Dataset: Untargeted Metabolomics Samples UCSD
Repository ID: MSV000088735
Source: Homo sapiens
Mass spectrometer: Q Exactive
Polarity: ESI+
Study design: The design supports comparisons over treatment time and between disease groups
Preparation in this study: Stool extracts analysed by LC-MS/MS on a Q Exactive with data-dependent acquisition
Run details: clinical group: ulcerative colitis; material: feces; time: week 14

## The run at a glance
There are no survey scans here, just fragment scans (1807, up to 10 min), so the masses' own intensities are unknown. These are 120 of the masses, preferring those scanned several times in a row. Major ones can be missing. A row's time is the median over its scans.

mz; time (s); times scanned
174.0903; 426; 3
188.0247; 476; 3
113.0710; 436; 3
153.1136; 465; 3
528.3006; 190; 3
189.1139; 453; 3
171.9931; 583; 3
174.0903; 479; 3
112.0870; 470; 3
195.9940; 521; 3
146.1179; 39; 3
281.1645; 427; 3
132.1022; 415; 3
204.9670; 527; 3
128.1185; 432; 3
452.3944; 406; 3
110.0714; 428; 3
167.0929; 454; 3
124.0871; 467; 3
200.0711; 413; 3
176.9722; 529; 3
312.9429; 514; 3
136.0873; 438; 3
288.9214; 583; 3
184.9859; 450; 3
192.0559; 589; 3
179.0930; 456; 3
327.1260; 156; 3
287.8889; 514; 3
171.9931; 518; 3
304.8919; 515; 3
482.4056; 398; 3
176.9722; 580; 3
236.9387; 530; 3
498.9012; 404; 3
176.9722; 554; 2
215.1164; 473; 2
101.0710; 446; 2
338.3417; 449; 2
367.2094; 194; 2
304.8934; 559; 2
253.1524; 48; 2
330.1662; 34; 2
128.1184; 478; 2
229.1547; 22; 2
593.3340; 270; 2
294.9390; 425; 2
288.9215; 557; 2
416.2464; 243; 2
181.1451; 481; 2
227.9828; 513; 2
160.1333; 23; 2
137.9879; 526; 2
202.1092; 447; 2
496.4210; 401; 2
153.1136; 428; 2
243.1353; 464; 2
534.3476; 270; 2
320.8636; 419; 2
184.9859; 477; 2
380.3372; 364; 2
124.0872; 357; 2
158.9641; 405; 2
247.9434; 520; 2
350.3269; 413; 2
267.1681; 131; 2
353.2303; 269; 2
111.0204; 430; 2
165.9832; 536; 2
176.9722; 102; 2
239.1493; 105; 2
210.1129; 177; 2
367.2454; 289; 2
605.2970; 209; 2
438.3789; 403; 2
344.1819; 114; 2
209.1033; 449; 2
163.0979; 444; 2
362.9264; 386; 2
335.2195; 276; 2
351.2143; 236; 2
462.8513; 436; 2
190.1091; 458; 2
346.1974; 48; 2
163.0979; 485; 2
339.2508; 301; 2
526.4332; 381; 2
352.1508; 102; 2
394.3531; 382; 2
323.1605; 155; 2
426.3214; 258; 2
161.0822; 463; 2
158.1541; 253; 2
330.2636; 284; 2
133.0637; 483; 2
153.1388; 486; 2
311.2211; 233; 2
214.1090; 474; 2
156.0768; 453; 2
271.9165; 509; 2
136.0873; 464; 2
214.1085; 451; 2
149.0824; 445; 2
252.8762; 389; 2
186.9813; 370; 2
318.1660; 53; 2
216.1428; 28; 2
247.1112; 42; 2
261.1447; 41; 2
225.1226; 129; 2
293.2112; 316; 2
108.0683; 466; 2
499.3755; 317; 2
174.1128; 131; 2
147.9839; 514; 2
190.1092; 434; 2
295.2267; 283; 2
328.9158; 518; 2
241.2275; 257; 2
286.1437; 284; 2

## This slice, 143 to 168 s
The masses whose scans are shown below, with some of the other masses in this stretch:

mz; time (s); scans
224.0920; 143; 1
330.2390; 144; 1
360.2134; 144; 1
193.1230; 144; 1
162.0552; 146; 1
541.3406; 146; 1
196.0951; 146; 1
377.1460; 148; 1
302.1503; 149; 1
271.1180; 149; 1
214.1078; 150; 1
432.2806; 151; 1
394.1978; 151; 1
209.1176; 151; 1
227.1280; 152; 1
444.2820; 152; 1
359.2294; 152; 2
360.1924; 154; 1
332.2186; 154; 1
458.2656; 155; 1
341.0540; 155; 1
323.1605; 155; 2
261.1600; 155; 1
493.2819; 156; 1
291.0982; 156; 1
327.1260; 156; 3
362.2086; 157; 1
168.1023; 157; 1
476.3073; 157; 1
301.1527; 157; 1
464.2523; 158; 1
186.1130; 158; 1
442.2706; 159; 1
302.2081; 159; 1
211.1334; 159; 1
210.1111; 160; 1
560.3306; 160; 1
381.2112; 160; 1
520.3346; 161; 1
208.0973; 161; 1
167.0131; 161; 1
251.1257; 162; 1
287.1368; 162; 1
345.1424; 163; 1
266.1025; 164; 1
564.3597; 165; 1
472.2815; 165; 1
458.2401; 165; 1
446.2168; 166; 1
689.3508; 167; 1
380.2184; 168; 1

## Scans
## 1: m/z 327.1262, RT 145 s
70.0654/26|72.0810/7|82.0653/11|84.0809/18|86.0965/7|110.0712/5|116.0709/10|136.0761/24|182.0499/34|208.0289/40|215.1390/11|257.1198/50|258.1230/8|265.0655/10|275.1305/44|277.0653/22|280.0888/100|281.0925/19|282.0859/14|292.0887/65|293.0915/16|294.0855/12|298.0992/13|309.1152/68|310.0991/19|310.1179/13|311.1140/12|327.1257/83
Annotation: [M+H]+ of C19H19ClN2O; a weak lead is OC1Cc2cccnc2C(=C2CCNCC2)c2ccc(Cl)cc21 or something close to it. Confidence 0.51. Class: Benzazepines.
Candidates for C19H19ClN2O [M+H]+, with the chance of each: 11% OC1Cc2cccnc2C(=C2CCNCC2)c2ccc(Cl)cc21 | 9% OC1Cc2cc(Cl)ccc2C(=C2CCNCC2)c2ncccc21 | 4% [O-][n+]1cccc2c1C(=C1CCNCC1)c1ccc(Cl)cc1CC2 | 3% OC1(C2CCNCC2)c2ccc(Cl)cc2C=Cc2cccnc21 | 73% not listed
Peak formulas, by exact mass: 70.0654 C4H8N+ | 72.0810 C4H10N+ | 82.0653 C5H8N+ | 84.0809 C5H10N+ | 86.0965 C5H12N+ | 136.0761 C8H10NO+ loss of C11H10ClN | 182.0499 C10H11ClO+• | 257.1198 C19H15N+• | 277.0653 C18H12ClN+• | 280.0888 C18H15ClN+ loss of CH5NO | 292.0887 C19H15ClN+ loss of H2O + NH3 | 298.0992 C18H17ClNO+ loss of CH3N | 309.1152 C19H18ClN2+ loss of H2O | 310.0991 C19H17ClNO+ loss of NH3 | 327.1257 precursor

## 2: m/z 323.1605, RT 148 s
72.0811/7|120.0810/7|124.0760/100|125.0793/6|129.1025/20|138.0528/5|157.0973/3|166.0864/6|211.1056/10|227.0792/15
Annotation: Best ion formula, uncertain: C16H23N2O5+. A better scan would help confirm this. Confidence 0.79.
Peak formulas, by exact mass: 72.0811 C4H10N+ | 120.0810 C8H10N+ | 124.0760 C7H10NO+ loss of C9H13NO4 | 129.1025 C6H13N2O+ loss of C10H10O4 | 166.0864 C9H12NO2+ loss of C7H11NO3 | 227.0792 C10H13NO5+•

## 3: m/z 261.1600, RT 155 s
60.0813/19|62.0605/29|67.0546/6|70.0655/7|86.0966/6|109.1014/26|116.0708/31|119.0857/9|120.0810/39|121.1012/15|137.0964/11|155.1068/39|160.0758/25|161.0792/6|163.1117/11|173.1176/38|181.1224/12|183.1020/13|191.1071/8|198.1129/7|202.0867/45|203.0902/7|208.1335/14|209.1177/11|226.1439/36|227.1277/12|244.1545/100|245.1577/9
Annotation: Ion formula C15H21N2O2+; adduct and structure open. A better scan would help confirm this. Confidence 0.94.
Peak formulas, by exact mass: 60.0813 C3H10N+ | 62.0605 C2H8NO+ loss of C13H13NO | 67.0546 C5H7+ loss of C10H14N2O2 | 70.0655 C4H8N+ loss of C11H13NO2 | 86.0966 C5H12N+ loss of C10H9NO2 | 109.1014 C8H13+ loss of C7H8N2O2 | 116.0708 C5H10NO2+ loss of C10H11N | 119.0857 C9H11+ loss of C6H10N2O2 | 120.0810 C8H10N+ loss of C7H11NO2 | 121.1012 C9H13+ loss of C6H8N2O2 | 137.0964 C9H13O+ loss of C6H8N2O | 155.1068 C9H15O2+ loss of C6H6N2 | 160.0758 C10H10NO+ loss of C5H11NO | 163.1117 C11H15O+ loss of C4H6N2O | 181.1224 C11H17O2+ loss of C4H4N2 | 191.1071 C12H15O2+ loss of C3H6N2 | 202.0867 C12H12NO2+ loss of C3H9N | 208.1335 C12H18NO2+ loss of C3H3N

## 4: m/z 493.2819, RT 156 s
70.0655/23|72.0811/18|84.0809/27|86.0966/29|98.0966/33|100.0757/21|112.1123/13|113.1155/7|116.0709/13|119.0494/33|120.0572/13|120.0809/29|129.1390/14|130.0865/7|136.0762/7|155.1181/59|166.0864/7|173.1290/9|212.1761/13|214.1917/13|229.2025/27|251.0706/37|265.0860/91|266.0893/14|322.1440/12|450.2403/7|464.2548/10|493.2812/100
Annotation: Ion C28H37N4O4+, likely [M+H]+ of C28H36N4O4; structure open. Confidence 0.70.
Candidates for C28H36N4O4 [M+H]+, with the chance of each: 24% O=C1C2c3cc(ccc3OC2c2ccc(O)cc2)C2CC(O)=NCCCN1CCCCNCCCN2 | 20% O=C1CC2NCCCNCCCCN(CCCN1)C(=O)C=Cc1ccc(O)c(c1)Oc1ccc2cc1 | 6% O=C1CC2NCCCNCCCCN(CCCN1)C(=O)C1c3c(cccc32)OC1c1ccc(O)cc1 | 3% O=C1CC2NCCCCNCCCN(CCCN1)C(=O)C1c3cc2ccc3OC1c1ccc(O)cc1 | 47% not listed
Peak formulas, by exact mass: 70.0655 C4H8N+ | 72.0811 C4H10N+ | 84.0809 C5H10N+ | 86.0966 C5H12N+ | 98.0966 C6H12N+ | 100.0757 C5H10NO+ | 112.1123 C7H14N+ | 116.0709 C5H10NO2+ | 119.0494 C8H7O+ | 120.0572 C8H8O+• | 120.0809 C8H10N+ | 129.1390 C7H17N2+ | 130.0865 C6H12NO2+ | 136.0762 C8H10NO+ | 155.1181 C8H15N2O+ | 166.0864 C9H12NO2+ | 173.1290 C8H17N2O2+ | 212.1761 C11H22N3O+ | 214.1917 C11H24N3O+ | 229.2025 C11H25N4O+ | 251.0706 C16H11O3+ | 265.0860 C17H13O3+ | 322.1440 C20H20NO3+ loss of C8H17N3O | 450.2403 C26H32N3O4+ loss of C2H5N | 464.2548 C27H34N3O4+ loss of CH3N | 493.2812 precursor

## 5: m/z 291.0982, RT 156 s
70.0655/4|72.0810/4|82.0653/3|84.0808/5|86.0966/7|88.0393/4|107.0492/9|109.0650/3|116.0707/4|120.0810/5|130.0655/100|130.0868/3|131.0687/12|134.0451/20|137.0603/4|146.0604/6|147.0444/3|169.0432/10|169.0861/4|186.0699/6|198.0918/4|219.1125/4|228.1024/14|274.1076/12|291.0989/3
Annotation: [M+H]+ of C14H14N2O5, probably Indole-3-acetyl-L-aspartic acid, O=C(O)CC(NC(=O)Cc1c[nH]c2ccccc12)C(=O)O. Confidence 0.87. Class: Carboxylic acids and derivatives.
Candidates for C14H14N2O5 [M+H]+, with the chance of each: 87% Indole-3-acetyl-L-aspartic acid, O=C(O)CC(NC(=O)Cc1c[nH]c2ccccc12)C(=O)O | 13% not listed
Peak formulas, by exact mass: 70.0655 C4H8N+ | 72.0810 C4H10N+ | 84.0808 C5H10N+ | 107.0492 C7H7O+ loss of C7H8N2O4 | 120.0810 C8H10N+ loss of C6H5NO5 | 130.0655 C9H8N+ indolylmethyl (quinolinium) | 134.0451 C4H8NO4+ loss of C10H7NO | 137.0603 C8H9O2+ loss of C6H6N2O3 | 146.0604 C9H8NO+ loss of C5H7NO4 | 291.0989 precursor

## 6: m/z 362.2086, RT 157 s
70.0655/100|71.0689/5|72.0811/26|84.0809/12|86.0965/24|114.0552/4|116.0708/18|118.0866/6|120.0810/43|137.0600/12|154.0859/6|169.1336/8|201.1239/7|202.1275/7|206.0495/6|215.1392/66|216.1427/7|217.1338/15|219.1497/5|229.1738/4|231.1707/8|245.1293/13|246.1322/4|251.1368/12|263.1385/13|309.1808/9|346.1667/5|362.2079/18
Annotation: Ion C19H28N3O4+, likely [M+H]+ of C19H27N3O4; structure open. Confidence 0.77.
Candidates for C19H27N3O4 [M+H]+, with the chance of each: 9% Pro-Phe-Val, CC(C)C(NC(=O)C(Cc1ccccc1)NC(=O)C1CCCN1)C(=O)O | 3% Phe-Pro-Val, CC(C)C(NC(=O)C1CCCN1C(=O)C(N)Cc1ccccc1)C(=O)O | 88% not listed
Peak formulas, by exact mass: 70.0655 C4H8N+ | 72.0811 C4H10N+ | 84.0809 C5H10N+ | 86.0965 C5H12N+ | 116.0708 C5H10NO2+ | 118.0866 C5H12NO2+ | 120.0810 C8H10N+ | 137.0600 C8H9O2+ | 154.0859 C8H12NO2+ | 169.1336 C9H17N2O+ loss of C10H11NO3 | 201.1239 C9H17N2O3+ loss of C10H11NO | 215.1392 C10H19N2O3+ loss of C9H9NO | 217.1338 C13H17N2O+ loss of C6H11NO3 | 219.1497 C13H19N2O+ loss of C6H9NO3 | 231.1707 C11H23N2O3+ loss of C8H5NO | 245.1293 C14H17N2O2+ loss of C5H11NO2 | 263.1385 C14H19N2O3+ loss of C5H9NO | 309.1808 C16H25N2O4+ loss of C3H3N | 362.2079 precursor

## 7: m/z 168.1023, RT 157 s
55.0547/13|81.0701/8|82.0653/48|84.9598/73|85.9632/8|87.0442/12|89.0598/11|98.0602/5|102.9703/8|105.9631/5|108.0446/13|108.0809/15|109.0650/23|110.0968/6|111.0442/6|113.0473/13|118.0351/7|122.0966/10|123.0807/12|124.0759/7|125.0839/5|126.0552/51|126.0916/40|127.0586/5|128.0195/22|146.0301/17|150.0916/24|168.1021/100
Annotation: Ion formula C9H14NO2+; adduct and structure open. Confidence 0.99.
Peak formulas, by exact mass: 55.0547 C4H7+ loss of C5H7NO2 | 81.0701 C6H9+ loss of C3H5NO2 | 82.0653 C5H8N+ loss of C4H6O2 | 87.0442 C4H7O2+ loss of C5H7N | 98.0602 C5H8NO+ loss of C4H6O | 108.0446 C6H6NO+ loss of C3H8O | 108.0809 C7H10N+ loss of C2H4O2 | 109.0650 C7H9O+ loss of C2H5NO | 110.0968 C7H12N+ loss of C2H2O2 | 111.0442 C6H7O2+ loss of C3H7N | 122.0966 C8H12N+ loss of CH2O2 | 123.0807 C8H11O+ loss of CH3NO | 124.0759 C7H10NO+ loss of C2H4O | 126.0552 C6H8NO2+ loss of C3H6 | 126.0916 C7H12NO+ loss of C2H2O | 150.0916 C9H12NO+ loss of H2O | 168.1021 precursor

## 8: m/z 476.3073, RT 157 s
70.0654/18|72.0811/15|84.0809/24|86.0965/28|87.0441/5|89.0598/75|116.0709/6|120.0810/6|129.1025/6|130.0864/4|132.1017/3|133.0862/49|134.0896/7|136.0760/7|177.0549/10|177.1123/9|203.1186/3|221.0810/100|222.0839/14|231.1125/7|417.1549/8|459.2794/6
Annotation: Best ion formula, uncertain: C20H46NO11+. Confidence 0.89.
Peak formulas, by exact mass: 87.0441 C4H7O2+ | 89.0598 C4H9O2+ | 133.0862 C6H13O3+ | 177.0549 C10H9O3+ | 177.1123 C8H17O4+ | 221.0810 C12H13O4+ | 459.2794 C20H43O11+ loss of NH3

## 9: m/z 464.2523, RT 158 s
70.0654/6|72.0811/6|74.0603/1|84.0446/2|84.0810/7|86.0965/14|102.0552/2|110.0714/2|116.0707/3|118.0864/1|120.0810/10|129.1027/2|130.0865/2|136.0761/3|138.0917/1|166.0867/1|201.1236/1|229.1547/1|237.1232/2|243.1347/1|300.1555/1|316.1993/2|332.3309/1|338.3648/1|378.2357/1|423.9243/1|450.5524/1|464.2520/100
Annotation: Ion C25H35N3NaO4+, likely [M+Na]+ of C25H35N3O4; structure open. This ion alone may not settle the call. Confidence 0.87.
Peak formulas, by exact mass: 70.0654 C4H8N+ | 72.0811 C4H10N+ | 74.0603 C3H8NO+ | 84.0446 C4H6NO+ | 84.0810 C5H10N+ | 86.0965 C5H12N+ | 102.0552 C4H8NO2+ | 110.0714 C5H8N3+ | 116.0707 C5H10NO2+ | 118.0864 C5H12NO2+ | 120.0810 C8H10N+ | 129.1027 C6H13N2O+ | 130.0865 C6H12NO2+ | 136.0761 C8H10NO+ | 138.0917 C8H12NO+ | 166.0867 C9H12NO2+ | 201.1236 C9H17N2O3+ | 229.1547 C11H21N2O3+ | 237.1232 C12H17N2O3+ | 243.1347 C11H19N2O4+ | 316.1993 C16H27N3NaO2+ loss of C9H8O2 | 464.2520 precursor

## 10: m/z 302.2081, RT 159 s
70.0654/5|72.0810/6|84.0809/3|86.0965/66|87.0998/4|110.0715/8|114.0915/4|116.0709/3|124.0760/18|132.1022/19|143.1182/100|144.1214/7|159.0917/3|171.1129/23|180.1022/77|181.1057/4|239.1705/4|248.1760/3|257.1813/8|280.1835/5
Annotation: Ion C14H28N3O4+, likely [M+H]+ of C14H27N3O4; structure open. Confidence 0.98.
Candidates for C14H27N3O4 [M+H]+, with the chance of each: 7% Gly-Ile-Ile, CCC(C)C(NC(=O)C(NC(=O)CN)C(C)CC)C(=O)O | 4% Gly-Leu-Ile, CCC(C)C(NC(=O)C(CC(C)C)NC(=O)CN)C(=O)O | 3% Gly-Ile-Leu, CCC(C)C(NC(=O)CN)C(=O)NC(CC(C)C)C(=O)O | 86% not listed
Peak formulas, by exact mass: 70.0654 C4H8N+ | 72.0810 C4H10N+ | 86.0965 C5H12N+ | 110.0715 C5H8N3+ loss of C9H20O4 | 124.0760 C7H10NO+ loss of C7H18N2O3 | 132.1022 C6H14NO2+ loss of C8H14N2O2 | 143.1182 C7H15N2O+ loss of C7H13NO3 | 171.1129 C8H15N2O2+ loss of C6H13NO2

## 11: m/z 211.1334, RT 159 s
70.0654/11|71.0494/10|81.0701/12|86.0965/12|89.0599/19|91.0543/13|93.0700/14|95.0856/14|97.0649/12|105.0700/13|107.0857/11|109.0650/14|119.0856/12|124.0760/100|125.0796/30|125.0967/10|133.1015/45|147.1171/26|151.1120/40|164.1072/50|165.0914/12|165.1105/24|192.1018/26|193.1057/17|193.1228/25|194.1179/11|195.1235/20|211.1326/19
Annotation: Mass differences fit H2O to 193.1228, C2H6O to 165.0914, C2H4O2 to 151.1120, CH2O2 + H2O to 147.1171. Low-mass fragments fit 165.0914 C10H13O2+, 164.1072 C10H14NO+, 151.1120 C10H15O+, 147.1171 C11H15+, 133.1015 C10H13+, 125.0967 C8H13O+, 119.0856 C9H11+, 109.0650 C7H9O+, 107.0857 C8H11+, 105.0700 C8H9+, 97.0649 C6H9O+, 95.0856 C7H11+, 93.0700 C7H9+, 91.0543 C7H7+, 89.0599 C4H9O2+, 86.0965 C5H12N+, 81.0701 C6H9+, 71.0494 C4H7O+. No formula scored well. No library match.

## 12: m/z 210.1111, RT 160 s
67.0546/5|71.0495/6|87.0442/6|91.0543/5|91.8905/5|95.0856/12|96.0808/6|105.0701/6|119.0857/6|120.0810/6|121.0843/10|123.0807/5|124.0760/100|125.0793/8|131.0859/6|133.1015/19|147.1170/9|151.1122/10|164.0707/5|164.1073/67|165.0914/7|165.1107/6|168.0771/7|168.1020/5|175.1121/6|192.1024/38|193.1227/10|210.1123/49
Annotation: Low-mass fragments fit 168.0771 C7H10N3O2+, 164.1073 C10H14NO+, 151.1122 C10H15O+, 147.1170 C11H15+, 133.1015 C10H13+, 131.0859 C10H11+, 124.0760 C7H10NO+, 123.0807 C8H11O+, 120.0810 C8H10N+, 119.0857 C9H11+, 105.0701 C8H9+, 96.0808 C6H10N+, 95.0856 C7H11+, 91.0543 C7H7+, 87.0442 C4H7O2+, 71.0495 C4H7O+, 67.0546 C5H7+. No formula scored well. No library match.

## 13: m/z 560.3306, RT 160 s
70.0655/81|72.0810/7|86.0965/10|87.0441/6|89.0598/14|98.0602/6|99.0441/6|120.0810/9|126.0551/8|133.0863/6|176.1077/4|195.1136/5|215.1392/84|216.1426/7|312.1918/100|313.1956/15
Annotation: Best ion formula, uncertain: C24H50NO13+. A better scan would help confirm this. Much of the strong signal is not assigned to this ion.

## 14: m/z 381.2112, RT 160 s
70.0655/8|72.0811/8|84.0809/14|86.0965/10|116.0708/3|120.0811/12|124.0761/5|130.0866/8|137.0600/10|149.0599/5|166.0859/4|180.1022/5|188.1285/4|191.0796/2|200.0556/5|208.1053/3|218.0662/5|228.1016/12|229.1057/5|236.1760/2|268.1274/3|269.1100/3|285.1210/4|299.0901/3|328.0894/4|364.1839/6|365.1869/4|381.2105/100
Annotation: Ion C16H30N4NaO5+, likely [M+Na]+ of C16H30N4O5; structure open. A better scan would help confirm this. Confidence 0.70.
Peak formulas, by exact mass: 70.0655 C4H8N+ | 72.0811 C4H10N+ | 84.0809 C5H10N+ | 86.0965 C5H12N+ | 116.0708 C5H10NO2+ | 120.0811 C8H10N+ | 124.0761 C7H10NO+ | 130.0866 C6H12NO2+ | 137.0600 C8H9O2+ | 149.0599 C9H9O2+ | 166.0859 C9H12NO2+ | 180.1022 C10H14NO2+ | 188.1285 C9H18NO3+ loss of C7H12N3NaO2 | 191.0796 C8H12N2NaO2+ loss of C8H18N2O3 | 200.0556 C8H10NO5+ loss of C8H20N3Na | 208.1053 C8H15N3NaO2+ loss of C8H15NO3 | 228.1016 C14H14NO2+ | 236.1760 C13H22N3O+ loss of C3H8NNaO4 | 268.1274 C10H19N3NaO4+ loss of C6H11NO | 364.1839 C16H27N3NaO5+ loss of NH3 | 381.2105 precursor

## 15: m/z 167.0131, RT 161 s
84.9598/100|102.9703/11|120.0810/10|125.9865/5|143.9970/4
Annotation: Likely calcium adduct ion: CaC5H7N2O2+. Confidence 0.86.

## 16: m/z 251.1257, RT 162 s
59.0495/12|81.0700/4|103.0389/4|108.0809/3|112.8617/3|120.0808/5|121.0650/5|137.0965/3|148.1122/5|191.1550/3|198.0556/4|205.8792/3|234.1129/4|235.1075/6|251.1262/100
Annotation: Low-mass fragments fit 148.1122 C10H14N+, 137.0965 C9H13O+, 120.0808 C8H10N+, 108.0809 C7H10N+, 103.0389 C4H7O3+, 81.0700 C6H9+, 59.0495 C3H7O+. No formula scored well. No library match.

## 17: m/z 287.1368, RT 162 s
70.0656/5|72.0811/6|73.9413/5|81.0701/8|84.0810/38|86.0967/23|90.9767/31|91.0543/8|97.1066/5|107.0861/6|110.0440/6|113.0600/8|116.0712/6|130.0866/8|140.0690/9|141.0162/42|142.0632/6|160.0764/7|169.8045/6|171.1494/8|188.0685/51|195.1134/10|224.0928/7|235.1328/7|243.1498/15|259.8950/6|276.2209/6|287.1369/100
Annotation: Ion C14H20N2NaO3+, likely [M+Na]+ of C14H20N2O3; structure open. Confidence 0.84.
Candidates for C14H20N2O3 [M+Na]+, with the chance of each: 36% Vorinostat, O=C(CCCCCCC(=O)Nc1ccccc1)NO | 13% Phenylalanylvaline, CC(C)C(NC(=O)C(N)Cc1ccccc1)C(=O)O | 11% Valylphenylalanine, CC(C)C(N)C(=O)NC(Cc1ccccc1)C(=O)O | 40% not listed
Peak formulas, by exact mass: 70.0656 C4H8N+ | 72.0811 C4H10N+ | 81.0701 C6H9+ | 84.0810 C5H10N+ | 86.0967 C5H12N+ | 91.0543 C7H7+ loss of C7H13N2NaO3 | 107.0861 C8H11+ loss of C6H9N2NaO3 | 113.0600 C6H9O2+ loss of C8H11N2NaO | 116.0712 C5H10NO2+ loss of C9H10NNaO | 130.0866 C6H12NO2+ loss of C8H8NNaO | 140.0690 C5H11NNaO2+ loss of C9H9NO | 142.0632 C8H9NNa+ loss of C6H11NO3 | 160.0764 C10H10NO+ loss of C4H10NNaO2 | 188.0685 C9H11NNaO2+ loss of C5H9NO | 195.1134 C10H15N2O2+ loss of C4H5NaO | 235.1328 C14H19O3+ loss of HN2Na | 287.1369 precursor

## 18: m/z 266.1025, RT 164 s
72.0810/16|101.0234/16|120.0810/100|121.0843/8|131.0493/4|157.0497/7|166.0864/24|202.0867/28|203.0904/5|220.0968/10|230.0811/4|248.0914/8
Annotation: [M+H]+ of C13H15NO5, probably N-succinyl-phenylalanine, O=C(O)CCC(=O)NC(Cc1ccccc1)C(=O)O. Confidence 0.73. Class: Carboxylic acids and derivatives.
Candidates for C13H15NO5 [M+H]+, with the chance of each: 73% N-succinyl-phenylalanine, O=C(O)CCC(=O)NC(Cc1ccccc1)C(=O)O | 27% not listed
Peak formulas, by exact mass: 72.0810 C4H10N+ loss of C9H6O5 | 101.0234 C4H5O3+ loss of C9H11NO2 | 120.0810 C8H10N+ phenylalanine immonium | 131.0493 C9H7O+ loss of C4H9NO4 | 157.0497 C7H9O4+ loss of C6H7NO | 166.0864 C9H12NO2+ loss of C4H4O3 | 202.0867 C12H12NO2+ loss of CH2O2 + H2O | 220.0968 C12H14NO3+ loss of CH2O2 | 248.0914 C13H14NO4+ loss of H2O

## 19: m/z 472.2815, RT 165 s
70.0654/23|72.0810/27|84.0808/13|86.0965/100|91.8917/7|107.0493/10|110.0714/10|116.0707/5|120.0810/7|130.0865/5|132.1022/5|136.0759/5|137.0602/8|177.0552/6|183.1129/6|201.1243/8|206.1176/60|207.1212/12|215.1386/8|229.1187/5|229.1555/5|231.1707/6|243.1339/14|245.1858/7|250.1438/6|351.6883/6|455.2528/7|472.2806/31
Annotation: Ion C26H38N3O5+, likely [M+H]+ of C26H37N3O5; structure open. Confidence 0.82. Class: Phenols. A better scan would help confirm this.
Candidates for C26H37N3O5 [M+H]+, with the chance of each: 15% COc1cc(CCC(=O)NCCCCNCCCNC(=O)CCc2ccc(O)cc2)ccc1O (in silico) | 85% not listed
Peak formulas, by exact mass: 70.0654 C4H8N+ | 72.0810 C4H10N+ | 84.0808 C5H10N+ | 86.0965 C5H12N+ | 107.0493 C7H7O+ | 110.0714 C5H8N3+ | 116.0707 C5H10NO2+ | 120.0810 C8H10N+ | 130.0865 C6H12NO2+ | 132.1022 C6H14NO2+ | 136.0759 C8H10NO+ | 137.0602 C8H9O2+ | 177.0552 C10H9O3+ | 183.1129 C9H15N2O2+ | 201.1243 C9H17N2O3+ | 206.1176 C12H16NO2+ | 215.1386 C10H19N2O3+ | 229.1187 C10H17N2O4+ | 229.1555 C11H21N2O3+ | 231.1707 C11H23N2O3+ | 243.1339 C11H19N2O4+ | 245.1858 C12H25N2O3+ | 250.1438 C14H20NO3+ | 472.2806 precursor

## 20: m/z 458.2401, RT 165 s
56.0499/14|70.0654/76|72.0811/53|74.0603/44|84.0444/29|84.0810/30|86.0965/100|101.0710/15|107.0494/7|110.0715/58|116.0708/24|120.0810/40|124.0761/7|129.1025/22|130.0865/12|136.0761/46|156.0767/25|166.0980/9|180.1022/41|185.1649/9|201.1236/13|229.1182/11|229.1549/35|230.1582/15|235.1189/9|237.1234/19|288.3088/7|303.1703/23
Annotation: Low-mass fragments fit 166.0980 C8H12N3O+, 156.0767 C6H10N3O2+, 136.0761 C8H10NO+, 130.0865 C6H12NO2+, 129.1025 C6H13N2O+, 124.0761 C7H10NO+, 120.0810 C8H10N+, 116.0708 C5H10NO2+, 110.0715 C5H8N3+, 107.0494 C7H7O+, 101.0710 C4H9N2O+, 86.0965 C5H12N+, 84.0810 C5H10N+, 84.0444 C4H6NO+, 74.0603 C3H8NO+, 72.0811 C4H10N+, 70.0654 C4H8N+, 56.0499 C3H6N+. Formula candidates: C23H32N5O5+, score 0.46. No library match.

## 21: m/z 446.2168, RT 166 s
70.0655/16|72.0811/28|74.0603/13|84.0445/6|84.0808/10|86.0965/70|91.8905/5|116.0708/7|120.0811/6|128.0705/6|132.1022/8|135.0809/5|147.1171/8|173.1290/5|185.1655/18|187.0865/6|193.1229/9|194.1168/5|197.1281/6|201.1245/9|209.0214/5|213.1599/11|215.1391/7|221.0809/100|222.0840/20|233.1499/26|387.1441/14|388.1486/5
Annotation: Mass differences fit C3H9N to 387.1441. Low-mass fragments fit 147.1171 C11H15+, 132.1022 C6H14NO2+, 128.0705 C6H10NO2+, 120.0811 C8H10N+, 116.0708 C5H10NO2+, 86.0965 C5H12N+, 84.0808 C5H10N+, 84.0445 C4H6NO+, 74.0603 C3H8NO+, 72.0811 C4H10N+, 70.0655 C4H8N+. No formula scored well. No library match.

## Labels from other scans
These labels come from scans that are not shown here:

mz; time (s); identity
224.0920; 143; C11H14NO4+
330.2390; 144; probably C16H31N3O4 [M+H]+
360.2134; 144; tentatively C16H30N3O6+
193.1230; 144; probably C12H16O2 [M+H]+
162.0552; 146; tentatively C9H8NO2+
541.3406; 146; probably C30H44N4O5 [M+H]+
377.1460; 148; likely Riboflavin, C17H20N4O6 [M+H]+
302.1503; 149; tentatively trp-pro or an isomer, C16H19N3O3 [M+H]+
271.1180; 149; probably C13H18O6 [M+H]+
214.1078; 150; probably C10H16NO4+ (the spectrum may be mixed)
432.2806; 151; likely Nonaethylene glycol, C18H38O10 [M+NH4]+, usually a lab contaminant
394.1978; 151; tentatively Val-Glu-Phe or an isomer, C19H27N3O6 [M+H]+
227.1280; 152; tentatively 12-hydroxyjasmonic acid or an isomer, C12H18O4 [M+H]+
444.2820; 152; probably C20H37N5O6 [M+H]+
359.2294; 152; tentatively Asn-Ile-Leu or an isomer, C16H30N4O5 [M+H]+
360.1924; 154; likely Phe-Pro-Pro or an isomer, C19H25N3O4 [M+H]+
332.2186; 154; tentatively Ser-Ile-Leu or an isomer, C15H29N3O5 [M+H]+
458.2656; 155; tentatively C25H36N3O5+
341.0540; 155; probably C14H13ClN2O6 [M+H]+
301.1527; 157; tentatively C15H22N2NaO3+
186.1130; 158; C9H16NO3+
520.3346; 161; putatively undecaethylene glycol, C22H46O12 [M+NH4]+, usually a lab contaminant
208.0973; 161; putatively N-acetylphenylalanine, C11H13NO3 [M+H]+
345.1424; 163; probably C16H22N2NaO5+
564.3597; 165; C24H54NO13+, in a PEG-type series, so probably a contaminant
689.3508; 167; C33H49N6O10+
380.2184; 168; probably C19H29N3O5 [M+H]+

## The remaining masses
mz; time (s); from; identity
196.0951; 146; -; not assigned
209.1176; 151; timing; probably [M+H-H2O]+ of the molecule that gives 227.1280 (tentatively 12-hydroxyjasmonic acid or an isomer)
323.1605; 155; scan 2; tentatively C16H23N2O5+
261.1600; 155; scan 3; probably C15H21N2O2+
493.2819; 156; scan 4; probably C28H36N4O4 [M+H]+
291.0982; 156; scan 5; likely Indole-3-acetyl-L-aspartic acid, C14H14N2O5 [M+H]+
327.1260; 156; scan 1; tentatively OC1Cc2cccnc2C(=C2CCNCC2)c2ccc(Cl)cc21 or an isomer, C19H19ClN2O [M+H]+
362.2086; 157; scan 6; probably C19H27N3O4 [M+H]+
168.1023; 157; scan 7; C9H14NO2+
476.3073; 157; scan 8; tentatively C20H46NO11+, in a PEG-type series, so probably a contaminant
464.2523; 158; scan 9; probably C25H35N3O4 [M+Na]+
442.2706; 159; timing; probably [M+H]+ of the molecule that gives 464.2523 (C25H35N3O4)
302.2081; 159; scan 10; probably C14H27N3O4 [M+H]+
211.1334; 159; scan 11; not assigned
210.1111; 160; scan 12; not assigned
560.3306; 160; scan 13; tentatively C24H50NO13+ (the spectrum may be mixed)
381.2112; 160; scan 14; probably C16H30N4O5 [M+Na]+
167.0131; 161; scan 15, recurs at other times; probably a calcium adduct ion (perhaps background, or a peak's tail)
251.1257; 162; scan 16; not assigned
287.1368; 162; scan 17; probably C14H20N2O3 [M+Na]+
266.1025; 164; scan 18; likely N-succinyl-phenylalanine, C13H15NO5 [M+H]+
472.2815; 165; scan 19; probably C26H37N3O5 [M+H]+
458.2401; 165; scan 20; not assigned
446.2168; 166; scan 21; not assigned

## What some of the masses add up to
- At 152 s, 2 masses probably come from one molecule, tentatively 12-hydroxyjasmonic acid or an isomer (C12H18O4): 227.1280 [M+H]+ and 209.1176 [M+H-H2O]+.
- At 158 s, 2 masses probably come from one molecule, C25H35N3O4: 464.2523 [M+Na]+ and 442.2706 [M+H]+.